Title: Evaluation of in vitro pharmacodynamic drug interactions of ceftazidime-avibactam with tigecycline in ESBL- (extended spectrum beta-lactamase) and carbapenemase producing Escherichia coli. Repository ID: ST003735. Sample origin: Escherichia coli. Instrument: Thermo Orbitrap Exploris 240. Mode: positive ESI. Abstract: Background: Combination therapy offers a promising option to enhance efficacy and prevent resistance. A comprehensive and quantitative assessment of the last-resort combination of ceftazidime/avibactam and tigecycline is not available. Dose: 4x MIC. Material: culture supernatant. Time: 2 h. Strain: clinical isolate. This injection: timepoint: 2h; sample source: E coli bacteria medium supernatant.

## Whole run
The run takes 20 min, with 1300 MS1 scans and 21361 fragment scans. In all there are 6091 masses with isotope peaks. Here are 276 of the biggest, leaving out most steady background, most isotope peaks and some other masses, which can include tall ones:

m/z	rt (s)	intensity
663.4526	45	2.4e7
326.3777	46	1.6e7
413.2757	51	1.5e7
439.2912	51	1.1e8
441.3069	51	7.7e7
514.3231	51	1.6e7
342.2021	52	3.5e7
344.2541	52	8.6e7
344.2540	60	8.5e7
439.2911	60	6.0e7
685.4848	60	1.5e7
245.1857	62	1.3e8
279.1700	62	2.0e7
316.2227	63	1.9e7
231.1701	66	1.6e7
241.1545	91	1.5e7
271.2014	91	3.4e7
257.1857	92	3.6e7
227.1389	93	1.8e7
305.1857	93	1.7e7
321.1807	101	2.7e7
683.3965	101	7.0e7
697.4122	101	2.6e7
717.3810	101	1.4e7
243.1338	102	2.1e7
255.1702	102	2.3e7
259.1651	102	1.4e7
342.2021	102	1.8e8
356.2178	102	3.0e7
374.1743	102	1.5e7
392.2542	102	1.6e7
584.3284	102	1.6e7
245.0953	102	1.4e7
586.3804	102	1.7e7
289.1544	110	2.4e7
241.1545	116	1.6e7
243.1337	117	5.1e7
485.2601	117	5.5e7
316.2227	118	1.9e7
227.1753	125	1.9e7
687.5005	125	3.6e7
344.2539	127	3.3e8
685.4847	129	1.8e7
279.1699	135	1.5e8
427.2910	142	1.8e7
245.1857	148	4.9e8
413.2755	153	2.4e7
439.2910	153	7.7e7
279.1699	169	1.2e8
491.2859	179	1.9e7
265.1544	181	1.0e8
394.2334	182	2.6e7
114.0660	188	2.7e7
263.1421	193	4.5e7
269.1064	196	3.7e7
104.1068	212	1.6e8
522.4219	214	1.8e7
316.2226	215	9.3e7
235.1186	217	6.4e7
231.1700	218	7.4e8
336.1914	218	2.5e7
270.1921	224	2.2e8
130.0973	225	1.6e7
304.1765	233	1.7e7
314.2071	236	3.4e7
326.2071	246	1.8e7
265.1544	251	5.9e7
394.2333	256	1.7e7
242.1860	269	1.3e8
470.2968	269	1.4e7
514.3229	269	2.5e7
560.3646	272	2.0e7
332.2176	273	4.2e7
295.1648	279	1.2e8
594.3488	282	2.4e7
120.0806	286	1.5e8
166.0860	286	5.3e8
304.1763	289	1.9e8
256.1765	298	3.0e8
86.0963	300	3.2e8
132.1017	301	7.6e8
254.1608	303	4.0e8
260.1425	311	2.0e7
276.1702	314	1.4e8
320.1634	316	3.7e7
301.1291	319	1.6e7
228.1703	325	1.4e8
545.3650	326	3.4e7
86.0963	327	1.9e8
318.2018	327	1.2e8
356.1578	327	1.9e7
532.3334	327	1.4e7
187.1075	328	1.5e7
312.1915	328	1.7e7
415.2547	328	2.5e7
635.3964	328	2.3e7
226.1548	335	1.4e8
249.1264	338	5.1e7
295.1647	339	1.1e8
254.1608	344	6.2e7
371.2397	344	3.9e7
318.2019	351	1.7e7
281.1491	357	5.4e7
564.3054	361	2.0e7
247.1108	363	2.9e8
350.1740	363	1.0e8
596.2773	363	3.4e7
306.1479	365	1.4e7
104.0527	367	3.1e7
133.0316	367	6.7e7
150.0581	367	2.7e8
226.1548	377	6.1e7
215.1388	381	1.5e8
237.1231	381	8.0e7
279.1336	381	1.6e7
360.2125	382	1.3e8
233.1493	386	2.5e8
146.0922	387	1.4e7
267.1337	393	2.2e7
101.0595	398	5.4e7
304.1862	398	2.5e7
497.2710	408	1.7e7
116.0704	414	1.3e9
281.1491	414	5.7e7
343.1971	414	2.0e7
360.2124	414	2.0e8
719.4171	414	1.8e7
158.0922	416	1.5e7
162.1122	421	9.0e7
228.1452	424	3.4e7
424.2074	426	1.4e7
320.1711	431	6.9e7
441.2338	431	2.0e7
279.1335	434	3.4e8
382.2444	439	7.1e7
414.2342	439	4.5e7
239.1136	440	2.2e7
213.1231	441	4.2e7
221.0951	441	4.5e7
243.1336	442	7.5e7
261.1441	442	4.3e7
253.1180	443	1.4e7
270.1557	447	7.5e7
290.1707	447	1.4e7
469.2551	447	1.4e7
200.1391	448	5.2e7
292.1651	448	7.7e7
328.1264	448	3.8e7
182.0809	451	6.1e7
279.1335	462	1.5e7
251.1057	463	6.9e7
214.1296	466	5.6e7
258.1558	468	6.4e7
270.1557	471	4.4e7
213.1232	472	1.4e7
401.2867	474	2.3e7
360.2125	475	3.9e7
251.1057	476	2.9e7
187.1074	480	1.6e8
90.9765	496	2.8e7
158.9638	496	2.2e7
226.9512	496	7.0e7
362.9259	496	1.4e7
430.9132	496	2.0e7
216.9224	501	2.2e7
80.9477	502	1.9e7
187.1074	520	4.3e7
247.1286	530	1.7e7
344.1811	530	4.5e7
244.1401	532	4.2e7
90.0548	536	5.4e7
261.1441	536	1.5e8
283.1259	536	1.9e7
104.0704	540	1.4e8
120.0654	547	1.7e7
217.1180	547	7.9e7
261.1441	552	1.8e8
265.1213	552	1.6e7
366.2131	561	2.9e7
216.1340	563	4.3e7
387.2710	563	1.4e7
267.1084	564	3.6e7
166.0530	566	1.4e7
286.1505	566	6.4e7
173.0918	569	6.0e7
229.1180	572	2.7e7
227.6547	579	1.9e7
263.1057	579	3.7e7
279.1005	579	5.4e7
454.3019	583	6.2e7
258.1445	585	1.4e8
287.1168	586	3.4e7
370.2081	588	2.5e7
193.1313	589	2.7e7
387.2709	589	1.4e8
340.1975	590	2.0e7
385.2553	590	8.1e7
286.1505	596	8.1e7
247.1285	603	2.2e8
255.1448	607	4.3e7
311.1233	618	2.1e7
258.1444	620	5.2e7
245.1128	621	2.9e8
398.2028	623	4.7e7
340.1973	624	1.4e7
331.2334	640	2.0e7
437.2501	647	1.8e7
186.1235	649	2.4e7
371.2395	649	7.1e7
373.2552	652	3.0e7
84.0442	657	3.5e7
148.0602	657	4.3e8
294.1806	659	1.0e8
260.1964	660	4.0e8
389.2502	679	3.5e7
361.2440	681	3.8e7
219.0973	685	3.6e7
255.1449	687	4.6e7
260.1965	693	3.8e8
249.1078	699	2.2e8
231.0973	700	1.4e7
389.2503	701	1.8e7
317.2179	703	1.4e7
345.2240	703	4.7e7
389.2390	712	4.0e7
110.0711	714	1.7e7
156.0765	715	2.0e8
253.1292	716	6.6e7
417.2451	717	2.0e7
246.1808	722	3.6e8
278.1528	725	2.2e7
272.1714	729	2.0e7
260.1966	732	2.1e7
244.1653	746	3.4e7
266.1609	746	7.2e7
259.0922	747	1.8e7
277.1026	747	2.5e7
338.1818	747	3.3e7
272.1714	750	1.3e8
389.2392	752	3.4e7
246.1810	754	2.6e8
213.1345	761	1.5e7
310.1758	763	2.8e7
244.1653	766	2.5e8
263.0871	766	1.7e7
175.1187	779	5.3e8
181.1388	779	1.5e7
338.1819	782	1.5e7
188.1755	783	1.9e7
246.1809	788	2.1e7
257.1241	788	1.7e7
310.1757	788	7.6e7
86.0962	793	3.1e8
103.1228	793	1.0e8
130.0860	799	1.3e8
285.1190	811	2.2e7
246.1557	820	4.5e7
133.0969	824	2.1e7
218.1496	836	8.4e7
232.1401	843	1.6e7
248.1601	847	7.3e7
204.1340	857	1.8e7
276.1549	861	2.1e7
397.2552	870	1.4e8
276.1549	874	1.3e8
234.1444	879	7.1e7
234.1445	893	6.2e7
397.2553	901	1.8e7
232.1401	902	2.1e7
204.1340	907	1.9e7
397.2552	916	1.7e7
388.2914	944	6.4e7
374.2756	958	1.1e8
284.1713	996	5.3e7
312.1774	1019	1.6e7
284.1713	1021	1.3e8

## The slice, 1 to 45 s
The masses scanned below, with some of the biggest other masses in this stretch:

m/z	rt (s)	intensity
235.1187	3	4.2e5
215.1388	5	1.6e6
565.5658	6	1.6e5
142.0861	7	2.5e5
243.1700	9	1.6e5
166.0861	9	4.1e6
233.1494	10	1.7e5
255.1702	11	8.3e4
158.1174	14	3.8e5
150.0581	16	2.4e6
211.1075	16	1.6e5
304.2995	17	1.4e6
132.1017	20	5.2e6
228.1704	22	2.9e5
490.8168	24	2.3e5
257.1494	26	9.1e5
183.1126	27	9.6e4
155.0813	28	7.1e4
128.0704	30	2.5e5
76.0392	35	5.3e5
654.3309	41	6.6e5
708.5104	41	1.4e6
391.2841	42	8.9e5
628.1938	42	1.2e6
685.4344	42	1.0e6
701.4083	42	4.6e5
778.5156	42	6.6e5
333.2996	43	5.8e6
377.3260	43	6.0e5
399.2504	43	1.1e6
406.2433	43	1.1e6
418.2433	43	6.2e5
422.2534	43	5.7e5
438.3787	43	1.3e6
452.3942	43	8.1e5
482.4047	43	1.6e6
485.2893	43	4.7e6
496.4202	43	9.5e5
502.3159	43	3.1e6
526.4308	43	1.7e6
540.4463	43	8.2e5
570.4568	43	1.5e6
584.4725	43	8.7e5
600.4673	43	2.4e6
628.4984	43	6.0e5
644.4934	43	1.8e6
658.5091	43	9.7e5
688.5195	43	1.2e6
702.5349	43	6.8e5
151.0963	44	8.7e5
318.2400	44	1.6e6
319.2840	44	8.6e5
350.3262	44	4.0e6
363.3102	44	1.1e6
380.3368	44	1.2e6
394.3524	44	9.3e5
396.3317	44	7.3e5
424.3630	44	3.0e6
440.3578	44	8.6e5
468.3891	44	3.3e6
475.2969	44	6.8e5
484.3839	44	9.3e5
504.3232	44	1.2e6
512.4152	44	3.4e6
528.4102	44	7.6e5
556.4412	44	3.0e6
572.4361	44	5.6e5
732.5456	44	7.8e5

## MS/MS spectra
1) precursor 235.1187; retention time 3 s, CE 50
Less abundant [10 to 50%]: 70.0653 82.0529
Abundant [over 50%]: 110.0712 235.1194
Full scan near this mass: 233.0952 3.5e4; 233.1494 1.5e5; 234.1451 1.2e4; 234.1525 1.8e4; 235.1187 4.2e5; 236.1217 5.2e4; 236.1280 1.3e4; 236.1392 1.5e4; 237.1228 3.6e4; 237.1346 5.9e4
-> Likely Cyclo(his-pro), O=C1C(Cc2cnc[nH]2)N=C(O)C2CCCN12 (C11H14N4O2, [M+H]+). Class: Carboxylic acids and derivatives.
Possible structures for C11H14N4O2 [M+H]+ (probability): Cyclo(his-pro), O=C1C(Cc2cnc[nH]2)N=C(O)C2CCCN12 (85%); not listed (15%)
Annotated peaks: m/z 70.0653 C4H8N+ pyrrolinium (proline/pyrrolidine immonium); m/z 110.0712 C5H8N3+ histidine immonium; m/z 235.1194 C11H15N4O2+ precursor

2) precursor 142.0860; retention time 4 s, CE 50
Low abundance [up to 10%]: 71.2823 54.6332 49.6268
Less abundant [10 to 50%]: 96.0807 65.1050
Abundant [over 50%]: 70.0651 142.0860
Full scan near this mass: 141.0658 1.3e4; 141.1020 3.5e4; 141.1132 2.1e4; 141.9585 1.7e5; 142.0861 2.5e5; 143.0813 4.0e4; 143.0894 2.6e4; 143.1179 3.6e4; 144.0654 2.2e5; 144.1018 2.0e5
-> Ion formula C7H12NO2+; adduct and structure open.
Possible structures for C7H11NO2 [M+H]+ (probability): CC1OC(=O)C2CCCN12 (14%); not listed (86%)
Annotated peaks: m/z 70.0651 C4H8N+ (loss of C3H4O2); m/z 96.0807 C6H10N+ (loss of CH2O2); m/z 142.0860 C7H12NO2+ precursor

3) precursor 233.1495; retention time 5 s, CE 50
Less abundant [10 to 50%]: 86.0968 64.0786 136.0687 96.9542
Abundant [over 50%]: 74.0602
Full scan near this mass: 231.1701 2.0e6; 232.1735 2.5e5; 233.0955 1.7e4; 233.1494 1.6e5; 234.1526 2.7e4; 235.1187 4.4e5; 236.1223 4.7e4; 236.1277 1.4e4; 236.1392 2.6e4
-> Ion formula C10H21N2O4+; adduct and structure open. Class: Carboxylic acids and derivatives.
Possible structures for C10H20N2O4 [M+H]+ (probability): Thr-Ile, CCC(C)C(NC(=O)C(N)C(C)O)C(=O)O (10%); not listed (90%)
Annotated peaks: m/z 74.0602 C3H8NO+ (loss of C7H13NO3); m/z 86.0968 C5H12N+ (loss of C5H9NO4)

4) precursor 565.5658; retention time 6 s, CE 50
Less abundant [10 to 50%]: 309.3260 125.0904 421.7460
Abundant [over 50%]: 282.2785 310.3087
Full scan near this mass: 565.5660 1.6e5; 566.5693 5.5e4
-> Ion formula C36H73N2O2+; adduct and structure open.
Possible structures for C36H72N2O2 [M+H]+ (probability): N-[2-(hexadecanoylamino)ethyl]octadecanamide, CCCCCCCCCCCCCCCCCC(=O)NCCNC(=O)CCCCCCCCCCCCCCC (34%); N-[4-(hexadecanoylamino)butyl]hexadecanamide, CCCCCCCCCCCCCCCC(=O)NCCCCNC(=O)CCCCCCCCCCCCCCC (6%); not listed (60%)
Annotated peaks: m/z 282.2785 C18H36NO+; m/z 309.3260 C20H41N2+

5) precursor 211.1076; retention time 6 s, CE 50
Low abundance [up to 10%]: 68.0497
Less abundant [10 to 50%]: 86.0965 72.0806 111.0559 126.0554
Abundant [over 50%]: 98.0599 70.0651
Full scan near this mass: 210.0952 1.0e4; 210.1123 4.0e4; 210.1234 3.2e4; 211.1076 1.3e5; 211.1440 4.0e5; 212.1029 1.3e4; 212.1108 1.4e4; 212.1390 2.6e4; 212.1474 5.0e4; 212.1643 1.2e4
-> Ion formula C10H15N2O3+; adduct and structure open.
Possible structures for C10H14N2O3 [M+H]+ (probability): Cyclic-Pro-hyp, O=C1C2CC(O)CN2C(=O)C2CCCN12 (10%); not listed (90%)
Annotated peaks: m/z 68.0497 C4H6N+ (loss of C6H9NO3); m/z 70.0651 C4H8N+ (loss of C6H7NO3); m/z 72.0806 C4H10N+ (loss of C6H5NO3); m/z 86.0965 C5H12N+ (loss of C5H3NO3); m/z 98.0599 C5H8NO+ (loss of C5H7NO2); m/z 111.0559 C5H7N2O+ (loss of C5H8O2); m/z 126.0554 C6H8NO2+ (loss of C4H7NO)

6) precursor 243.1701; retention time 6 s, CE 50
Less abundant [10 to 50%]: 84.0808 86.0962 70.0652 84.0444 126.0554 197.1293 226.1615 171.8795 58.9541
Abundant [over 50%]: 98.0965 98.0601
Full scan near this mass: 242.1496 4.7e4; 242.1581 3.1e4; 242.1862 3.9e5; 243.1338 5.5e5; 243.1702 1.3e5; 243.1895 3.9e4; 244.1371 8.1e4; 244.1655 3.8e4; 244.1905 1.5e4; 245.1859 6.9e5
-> Ion formula C12H23N2O3+; adduct and structure open.
Annotated peaks: m/z 70.0652 C4H8N+ (loss of C8H15NO3); m/z 84.0444 C4H6NO+ (loss of C8H17NO2); m/z 84.0808 C5H10N+ (loss of C7H13NO3); m/z 86.0962 C5H12N+ (loss of C7H11NO3); m/z 98.0601 C5H8NO+ (loss of C7H15NO2); m/z 98.0965 C6H12N+ (loss of C6H11NO3); m/z 126.0554 C6H8NO2+ (loss of C6H15NO)

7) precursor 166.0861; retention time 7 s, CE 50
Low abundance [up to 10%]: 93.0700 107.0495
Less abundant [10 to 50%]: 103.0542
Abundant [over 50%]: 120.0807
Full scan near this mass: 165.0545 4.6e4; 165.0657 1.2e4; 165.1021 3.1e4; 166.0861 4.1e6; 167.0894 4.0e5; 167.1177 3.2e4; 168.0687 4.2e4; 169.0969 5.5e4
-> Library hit: Phenylalanine; C9H11NO2; [M+H]+; OC(=O)C(N)Cc1ccccc1. (Organic acids and derivatives > Carboxylic acids and derivatives).
Annotated peaks: m/z 93.0700 C7H9+ (loss of C2H3NO2); m/z 103.0542 C8H7+ (loss of CH5NO2); m/z 107.0495 C7H7O+ (loss of C2H5NO); m/z 120.0807 C8H10N+ (loss of CH2O2)

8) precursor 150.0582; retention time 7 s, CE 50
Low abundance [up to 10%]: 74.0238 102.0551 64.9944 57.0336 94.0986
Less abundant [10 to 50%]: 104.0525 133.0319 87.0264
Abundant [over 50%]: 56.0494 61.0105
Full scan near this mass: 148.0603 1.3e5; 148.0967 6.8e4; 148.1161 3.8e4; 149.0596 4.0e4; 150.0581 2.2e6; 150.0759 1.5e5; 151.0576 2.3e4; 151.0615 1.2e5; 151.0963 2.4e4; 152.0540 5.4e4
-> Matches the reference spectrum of Methionine. Formula C5H11NO2S, ion [M+H]+, structure CSCCC(N)C(=O)O. Belongs to Organic acids and derivatives / Carboxylic acids and derivatives.
Annotated peaks: m/z 56.0494 C3H6N+ (loss of C2H6O2S); m/z 57.0336 C3H5O+ (loss of C2H7NOS); m/z 61.0105 C2H5S+ (loss of C3H7NO2); m/z 74.0238 C2H4NO2+ (loss of C3H8S); m/z 87.0264 C4H7S+ (loss of CH5NO2); m/z 102.0551 C4H8NO2+ (loss of CH4S); m/z 104.0525 C4H10NS+ (loss of CH2O2); m/z 133.0319 C5H9O2S+ (loss of NH3)

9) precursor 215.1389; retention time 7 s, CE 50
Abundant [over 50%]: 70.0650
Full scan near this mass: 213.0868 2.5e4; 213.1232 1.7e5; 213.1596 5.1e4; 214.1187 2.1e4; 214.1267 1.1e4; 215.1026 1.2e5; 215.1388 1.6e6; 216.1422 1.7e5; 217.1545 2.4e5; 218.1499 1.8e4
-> Likely H-Pro-Val-OH, CC(C)C(NC(=O)C1CCCN1)C(=O)O or a close isomer (C10H18N2O3, [M+H]+). Class: Carboxylic acids and derivatives.
Annotated peaks: m/z 70.0650 C4H8N+ (loss of C6H11NO3)

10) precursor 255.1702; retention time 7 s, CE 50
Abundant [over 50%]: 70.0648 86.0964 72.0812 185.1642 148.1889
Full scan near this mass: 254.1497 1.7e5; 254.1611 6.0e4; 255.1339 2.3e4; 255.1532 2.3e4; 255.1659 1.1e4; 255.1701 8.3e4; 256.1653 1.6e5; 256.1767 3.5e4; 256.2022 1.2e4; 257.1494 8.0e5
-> Ion formula C13H23N2O3+; adduct and structure open.
Annotated peaks: m/z 70.0648 C4H8N+ (loss of C9H15NO3); m/z 72.0812 C4H10N+ (loss of C9H13NO3); m/z 86.0964 C5H12N+ (loss of C8H11NO3); m/z 185.1642 C10H21N2O+ (loss of C3H2O2)

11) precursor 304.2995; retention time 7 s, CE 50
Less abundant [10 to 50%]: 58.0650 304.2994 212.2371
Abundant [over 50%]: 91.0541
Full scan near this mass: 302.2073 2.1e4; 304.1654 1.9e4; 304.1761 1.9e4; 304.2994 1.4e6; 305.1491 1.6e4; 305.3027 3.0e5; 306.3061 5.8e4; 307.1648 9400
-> Benzododecinium, CCCCCCCCCCCC[N+](C)(C)Cc1ccccc1 or a close isomer (C21H38N, [M]+). Class: Benzene and substituted derivatives.
Annotated peaks: m/z 58.0650 C3H8N+; m/z 91.0541 C7H7+; m/z 212.2371 C14H30N+ (loss of C7H8); m/z 304.2994 C21H38N+ precursor

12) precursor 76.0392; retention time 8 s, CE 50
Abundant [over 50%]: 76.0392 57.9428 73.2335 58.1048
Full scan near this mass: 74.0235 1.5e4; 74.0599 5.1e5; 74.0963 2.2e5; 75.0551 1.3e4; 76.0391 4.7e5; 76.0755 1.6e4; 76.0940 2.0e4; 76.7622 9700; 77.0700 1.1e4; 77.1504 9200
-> Ion formula probably C2H6NO2+. This scan alone may not settle the call. Much of the strong signal is not assigned to this ion.

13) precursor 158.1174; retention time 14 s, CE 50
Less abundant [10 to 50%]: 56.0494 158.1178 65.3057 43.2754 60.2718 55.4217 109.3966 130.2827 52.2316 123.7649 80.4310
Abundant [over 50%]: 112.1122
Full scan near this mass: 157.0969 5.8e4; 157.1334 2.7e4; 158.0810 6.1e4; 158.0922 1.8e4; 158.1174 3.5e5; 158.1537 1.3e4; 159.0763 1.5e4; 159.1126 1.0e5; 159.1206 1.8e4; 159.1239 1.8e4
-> Ion formula C8H16NO2+; adduct and structure open. This scan alone may not settle the call.

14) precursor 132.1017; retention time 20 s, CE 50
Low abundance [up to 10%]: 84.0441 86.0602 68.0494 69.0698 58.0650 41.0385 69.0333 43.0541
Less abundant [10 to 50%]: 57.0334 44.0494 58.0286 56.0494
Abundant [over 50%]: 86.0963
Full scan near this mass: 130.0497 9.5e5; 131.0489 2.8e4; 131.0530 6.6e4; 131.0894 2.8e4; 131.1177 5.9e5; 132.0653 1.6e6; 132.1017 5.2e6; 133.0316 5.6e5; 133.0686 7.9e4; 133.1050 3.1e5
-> Likely Leucine, CC(C)CC(N)C(=O)O or a close isomer (C6H13NO2, [M+H]+). Class: Carboxylic acids and derivatives.
Annotated peaks: m/z 44.0494 C2H6N+ (loss of C4H8O2); m/z 56.0494 C3H6N+ (loss of C3H8O2); m/z 57.0334 C3H5O+ (loss of C3H9NO); m/z 58.0286 C2H4NO+ (loss of C4H10O); m/z 58.0650 C3H8N+ (loss of C3H6O2); m/z 68.0494 C4H6N+; m/z 69.0698 C5H9+ (loss of CH5NO2); m/z 84.0441 C4H6NO+; m/z 86.0602 C4H8NO+ (loss of C2H6O); m/z 86.0963 C5H12N+ (loss of CH2O2)

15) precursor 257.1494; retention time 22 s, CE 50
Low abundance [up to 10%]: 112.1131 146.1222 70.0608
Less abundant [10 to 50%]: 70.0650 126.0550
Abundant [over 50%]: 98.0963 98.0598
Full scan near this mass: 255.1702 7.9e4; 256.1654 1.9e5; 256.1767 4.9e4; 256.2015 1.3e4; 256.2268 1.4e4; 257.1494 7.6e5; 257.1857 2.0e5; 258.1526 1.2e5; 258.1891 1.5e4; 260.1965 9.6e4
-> Ion C12H21N2O4+, likely [M+H]+ of C12H20N2O4; structure open. Class: Carboxylic acids and derivatives.
Possible structures for C12H20N2O4 [M+H]+ (probability): CCC(C)C(NC(=O)CN1CCCC1=O)C(=O)O (10%); CC(C)CC(NC(=O)C1CCCN1C=O)C(=O)O (in silico) (6%); CCC(C)C(NC(=O)C1CCCN1C=O)C(=O)O (in silico) (5%); CC(C)CC(NC(=O)CN1CCCC1=O)C(=O)O (3%); not listed (76%)
Annotated peaks: m/z 70.0650 C4H8N+ (loss of C8H13NO4); m/z 98.0598 C5H8NO+ (loss of C7H13NO3); m/z 98.0963 C6H12N+ (loss of C6H9NO4); m/z 126.0550 C6H8NO2+ (loss of C6H13NO2)

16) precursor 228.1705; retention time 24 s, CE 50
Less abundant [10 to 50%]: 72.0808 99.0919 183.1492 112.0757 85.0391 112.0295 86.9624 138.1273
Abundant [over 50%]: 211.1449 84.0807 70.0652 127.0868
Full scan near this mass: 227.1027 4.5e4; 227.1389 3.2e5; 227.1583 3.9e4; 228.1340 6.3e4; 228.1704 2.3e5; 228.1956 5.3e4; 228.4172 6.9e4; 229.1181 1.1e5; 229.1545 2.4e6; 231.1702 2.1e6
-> Ion formula C11H22N3O2+; adduct and structure open.
Annotated peaks: m/z 70.0652 C4H8N+ (loss of C7H14N2O2); m/z 72.0808 C4H10N+ (loss of C7H12N2O2); m/z 84.0807 C5H10N+ (loss of C6H12N2O2); m/z 85.0391 C3H5N2O+ (loss of C8H17NO); m/z 99.0919 C5H11N2+ (loss of C6H11NO2); m/z 112.0757 C6H10NO+ (loss of C5H12N2O); m/z 127.0868 C6H11N2O+ (loss of C5H11NO); m/z 138.1273 C9H16N+ (loss of C2H6N2O2); m/z 183.1492 C10H19N2O+ (loss of CH3NO)

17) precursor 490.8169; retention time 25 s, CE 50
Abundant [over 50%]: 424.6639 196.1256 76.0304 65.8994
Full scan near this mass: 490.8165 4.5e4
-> Reads as inorganic or metal-containing ion. This scan alone may not settle the call.

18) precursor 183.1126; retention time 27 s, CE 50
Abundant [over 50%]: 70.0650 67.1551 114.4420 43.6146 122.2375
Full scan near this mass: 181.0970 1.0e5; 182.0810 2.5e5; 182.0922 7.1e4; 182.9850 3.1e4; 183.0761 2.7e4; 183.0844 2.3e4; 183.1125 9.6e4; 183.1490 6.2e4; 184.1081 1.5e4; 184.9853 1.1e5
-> Ion formula C9H15N2O2+; adduct and structure open. This scan alone may not settle the call. Much of the strong signal is not assigned to this ion. The spectrum may be mixed.

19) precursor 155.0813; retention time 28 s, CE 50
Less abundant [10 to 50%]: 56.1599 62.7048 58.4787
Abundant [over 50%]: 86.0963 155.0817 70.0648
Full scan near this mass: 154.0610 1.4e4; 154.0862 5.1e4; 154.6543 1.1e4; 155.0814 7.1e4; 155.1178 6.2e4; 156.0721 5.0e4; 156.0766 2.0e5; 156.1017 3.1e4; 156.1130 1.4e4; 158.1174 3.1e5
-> Ion formula probably C7H11N2O2+. This scan alone may not settle the call. Much of the strong signal is not assigned to this ion. The spectrum may be mixed.

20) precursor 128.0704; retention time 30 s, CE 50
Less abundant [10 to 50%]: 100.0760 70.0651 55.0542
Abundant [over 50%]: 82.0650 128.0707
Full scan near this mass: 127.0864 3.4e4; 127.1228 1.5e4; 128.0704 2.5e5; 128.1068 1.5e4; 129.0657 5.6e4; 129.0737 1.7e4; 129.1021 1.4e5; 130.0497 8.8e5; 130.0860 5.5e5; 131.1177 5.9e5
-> Ion C6H10NO2+, likely [M+H]+ of C6H9NO2; structure open.
Annotated peaks: m/z 55.0542 C4H7+ (loss of C2H3NO2); m/z 70.0651 C4H8N+ (loss of C2H2O2); m/z 82.0650 C5H8N+ (loss of CH2O2); m/z 100.0760 C5H10NO+ (loss of CO); m/z 128.0707 C6H10NO2+ precursor

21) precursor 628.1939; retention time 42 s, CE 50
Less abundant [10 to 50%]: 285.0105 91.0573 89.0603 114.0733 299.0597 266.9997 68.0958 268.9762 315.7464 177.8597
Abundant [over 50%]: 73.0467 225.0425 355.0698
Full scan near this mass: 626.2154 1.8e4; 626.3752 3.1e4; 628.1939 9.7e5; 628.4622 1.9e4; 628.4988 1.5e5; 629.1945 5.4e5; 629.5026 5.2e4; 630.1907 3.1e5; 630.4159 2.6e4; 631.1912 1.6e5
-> Reads as siloxane background ion.

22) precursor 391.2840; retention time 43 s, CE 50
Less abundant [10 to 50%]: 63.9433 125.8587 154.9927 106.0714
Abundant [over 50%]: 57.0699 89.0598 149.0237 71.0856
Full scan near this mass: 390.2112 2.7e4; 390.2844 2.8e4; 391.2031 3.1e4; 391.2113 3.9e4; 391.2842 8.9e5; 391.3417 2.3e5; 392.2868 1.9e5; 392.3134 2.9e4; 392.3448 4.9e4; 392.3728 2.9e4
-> Tentatively Diisooctyl phthalate, CC(C)CCCCCOC(=O)c1ccccc1C(=O)OCCCCCC(C)C or a related isomer (C24H38O4, [M+H]+). Class: Benzene and substituted derivatives.
Possible structures for C24H38O4 [M+H]+ (probability): Diisooctyl phthalate, CC(C)CCCCCOC(=O)c1ccccc1C(=O)OCCCCCC(C)C (34%); not listed (66%)
Annotated peaks: m/z 57.0699 C4H9+; m/z 71.0856 C5H11+; m/z 149.0237 C8H5O3+

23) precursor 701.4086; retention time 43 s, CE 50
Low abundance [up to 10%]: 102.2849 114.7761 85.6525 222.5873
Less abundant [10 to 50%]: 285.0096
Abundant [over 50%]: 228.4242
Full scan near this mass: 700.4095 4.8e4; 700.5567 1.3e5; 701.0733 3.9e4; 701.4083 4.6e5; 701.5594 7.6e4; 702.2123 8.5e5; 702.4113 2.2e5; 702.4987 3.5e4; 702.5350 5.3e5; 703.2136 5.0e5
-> Ion formula C42H63KO4P+; adduct and structure open. This ion alone may not settle the call. Much of the strong signal is not assigned to this ion.

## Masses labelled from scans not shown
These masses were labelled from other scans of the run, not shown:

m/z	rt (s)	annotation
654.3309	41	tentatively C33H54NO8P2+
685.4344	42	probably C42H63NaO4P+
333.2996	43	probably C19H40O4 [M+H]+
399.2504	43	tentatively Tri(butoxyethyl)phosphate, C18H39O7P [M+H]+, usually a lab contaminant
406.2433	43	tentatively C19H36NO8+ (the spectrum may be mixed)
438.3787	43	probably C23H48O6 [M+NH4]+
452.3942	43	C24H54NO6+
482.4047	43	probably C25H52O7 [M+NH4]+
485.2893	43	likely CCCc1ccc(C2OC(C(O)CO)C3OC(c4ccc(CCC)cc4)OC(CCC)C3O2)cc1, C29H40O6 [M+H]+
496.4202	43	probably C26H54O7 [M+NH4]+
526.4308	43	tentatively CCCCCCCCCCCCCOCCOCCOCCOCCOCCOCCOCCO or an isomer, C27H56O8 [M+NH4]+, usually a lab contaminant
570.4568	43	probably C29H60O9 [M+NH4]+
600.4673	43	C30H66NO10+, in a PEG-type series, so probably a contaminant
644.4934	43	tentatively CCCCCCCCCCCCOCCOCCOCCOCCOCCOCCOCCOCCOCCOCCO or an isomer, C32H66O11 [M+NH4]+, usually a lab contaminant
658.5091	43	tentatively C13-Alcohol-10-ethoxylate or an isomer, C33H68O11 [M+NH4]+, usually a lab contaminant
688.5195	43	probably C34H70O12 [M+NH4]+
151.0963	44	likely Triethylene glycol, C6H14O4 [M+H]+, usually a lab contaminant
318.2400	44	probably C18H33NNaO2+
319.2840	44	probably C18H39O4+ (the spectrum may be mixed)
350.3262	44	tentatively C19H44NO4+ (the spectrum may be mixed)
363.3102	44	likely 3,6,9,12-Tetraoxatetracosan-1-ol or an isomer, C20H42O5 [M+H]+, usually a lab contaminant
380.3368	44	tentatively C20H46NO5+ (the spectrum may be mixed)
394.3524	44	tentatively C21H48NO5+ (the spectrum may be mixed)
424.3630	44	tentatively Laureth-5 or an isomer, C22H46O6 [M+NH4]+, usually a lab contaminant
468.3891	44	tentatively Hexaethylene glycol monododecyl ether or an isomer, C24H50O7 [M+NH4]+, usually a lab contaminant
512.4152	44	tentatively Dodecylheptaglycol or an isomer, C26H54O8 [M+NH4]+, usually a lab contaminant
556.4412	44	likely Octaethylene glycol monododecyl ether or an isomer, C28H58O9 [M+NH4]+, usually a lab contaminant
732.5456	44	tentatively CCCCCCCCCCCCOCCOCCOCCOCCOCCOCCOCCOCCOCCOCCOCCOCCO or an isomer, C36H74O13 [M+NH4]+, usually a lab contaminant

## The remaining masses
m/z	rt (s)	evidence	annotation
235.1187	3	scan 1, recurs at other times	likely Cyclo(his-pro), C11H14N4O2 [M+H]+ (perhaps background, or a peak's tail)
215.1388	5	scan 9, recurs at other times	likely H-Pro-Val-OH or an isomer, C10H18N2O3 [M+H]+ (perhaps background, or a peak's tail)
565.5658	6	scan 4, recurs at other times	C36H73N2O2+ (perhaps background, or a peak's tail)
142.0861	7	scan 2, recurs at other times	C7H12NO2+ (perhaps background, or a peak's tail)
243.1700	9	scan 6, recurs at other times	C12H23N2O3+ (perhaps background, or a peak's tail)
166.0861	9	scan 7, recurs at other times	putatively Phenylalanine, C9H11NO2 [M+H]+ (perhaps background, or a peak's tail)
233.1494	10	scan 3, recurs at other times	C10H21N2O4+ (perhaps background, or a peak's tail)
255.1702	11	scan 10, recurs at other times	C13H23N2O3+ (perhaps background, or a peak's tail)
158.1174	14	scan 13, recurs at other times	probably C8H16NO2+ (perhaps background, or a peak's tail)
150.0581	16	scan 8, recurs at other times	putatively Methionine, C5H11NO2S [M+H]+ (perhaps background, or a peak's tail)
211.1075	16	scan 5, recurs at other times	C10H15N2O3+ (perhaps background, or a peak's tail)
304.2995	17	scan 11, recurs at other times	Benzododecinium or an isomer, C21H38N [M]+, usually a lab contaminant (perhaps background, or a peak's tail)
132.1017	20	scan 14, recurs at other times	likely Leucine or an isomer, C6H13NO2 [M+H]+ (perhaps background, or a peak's tail)
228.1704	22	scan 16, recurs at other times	C11H22N3O2+ (perhaps background, or a peak's tail)
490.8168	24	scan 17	probably an inorganic or metal-containing ion
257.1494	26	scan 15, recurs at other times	probably C12H20N2O4 [M+H]+ (perhaps background, or a peak's tail)
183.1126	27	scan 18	probably C9H15N2O2+ (the spectrum may be mixed)
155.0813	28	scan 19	tentatively C7H11N2O2+ (the spectrum may be mixed)
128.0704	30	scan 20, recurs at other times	probably C6H9NO2 [M+H]+ (perhaps background, or a peak's tail)
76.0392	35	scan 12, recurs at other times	tentatively C2H6NO2+ (the spectrum may be mixed) (perhaps background, or a peak's tail)
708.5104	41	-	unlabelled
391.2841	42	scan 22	tentatively Diisooctyl phthalate or an isomer, C24H38O4 [M+H]+, usually a lab contaminant
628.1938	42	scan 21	probably a siloxane background ion
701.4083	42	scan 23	probably C42H63KO4P+ (the spectrum may be mixed)
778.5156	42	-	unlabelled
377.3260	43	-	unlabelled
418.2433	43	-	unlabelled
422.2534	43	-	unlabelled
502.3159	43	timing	probably [M+NH4]+ of the molecule that gives 485.2893 (C29H40O6)
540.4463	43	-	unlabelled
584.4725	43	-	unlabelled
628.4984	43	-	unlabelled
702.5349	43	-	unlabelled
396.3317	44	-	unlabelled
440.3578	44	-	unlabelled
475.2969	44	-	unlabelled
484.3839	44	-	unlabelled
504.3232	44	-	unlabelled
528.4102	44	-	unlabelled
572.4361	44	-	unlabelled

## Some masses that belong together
- At 43 s, 2 masses probably come from one molecule, likely CCCc1ccc(C2OC(C(O)CO)C3OC(c4ccc(CCC)cc4)OC(CCC)C3O2)cc1 (C29H40O6): 485.2893 [M+H]+ and 502.3159 [M+NH4]+.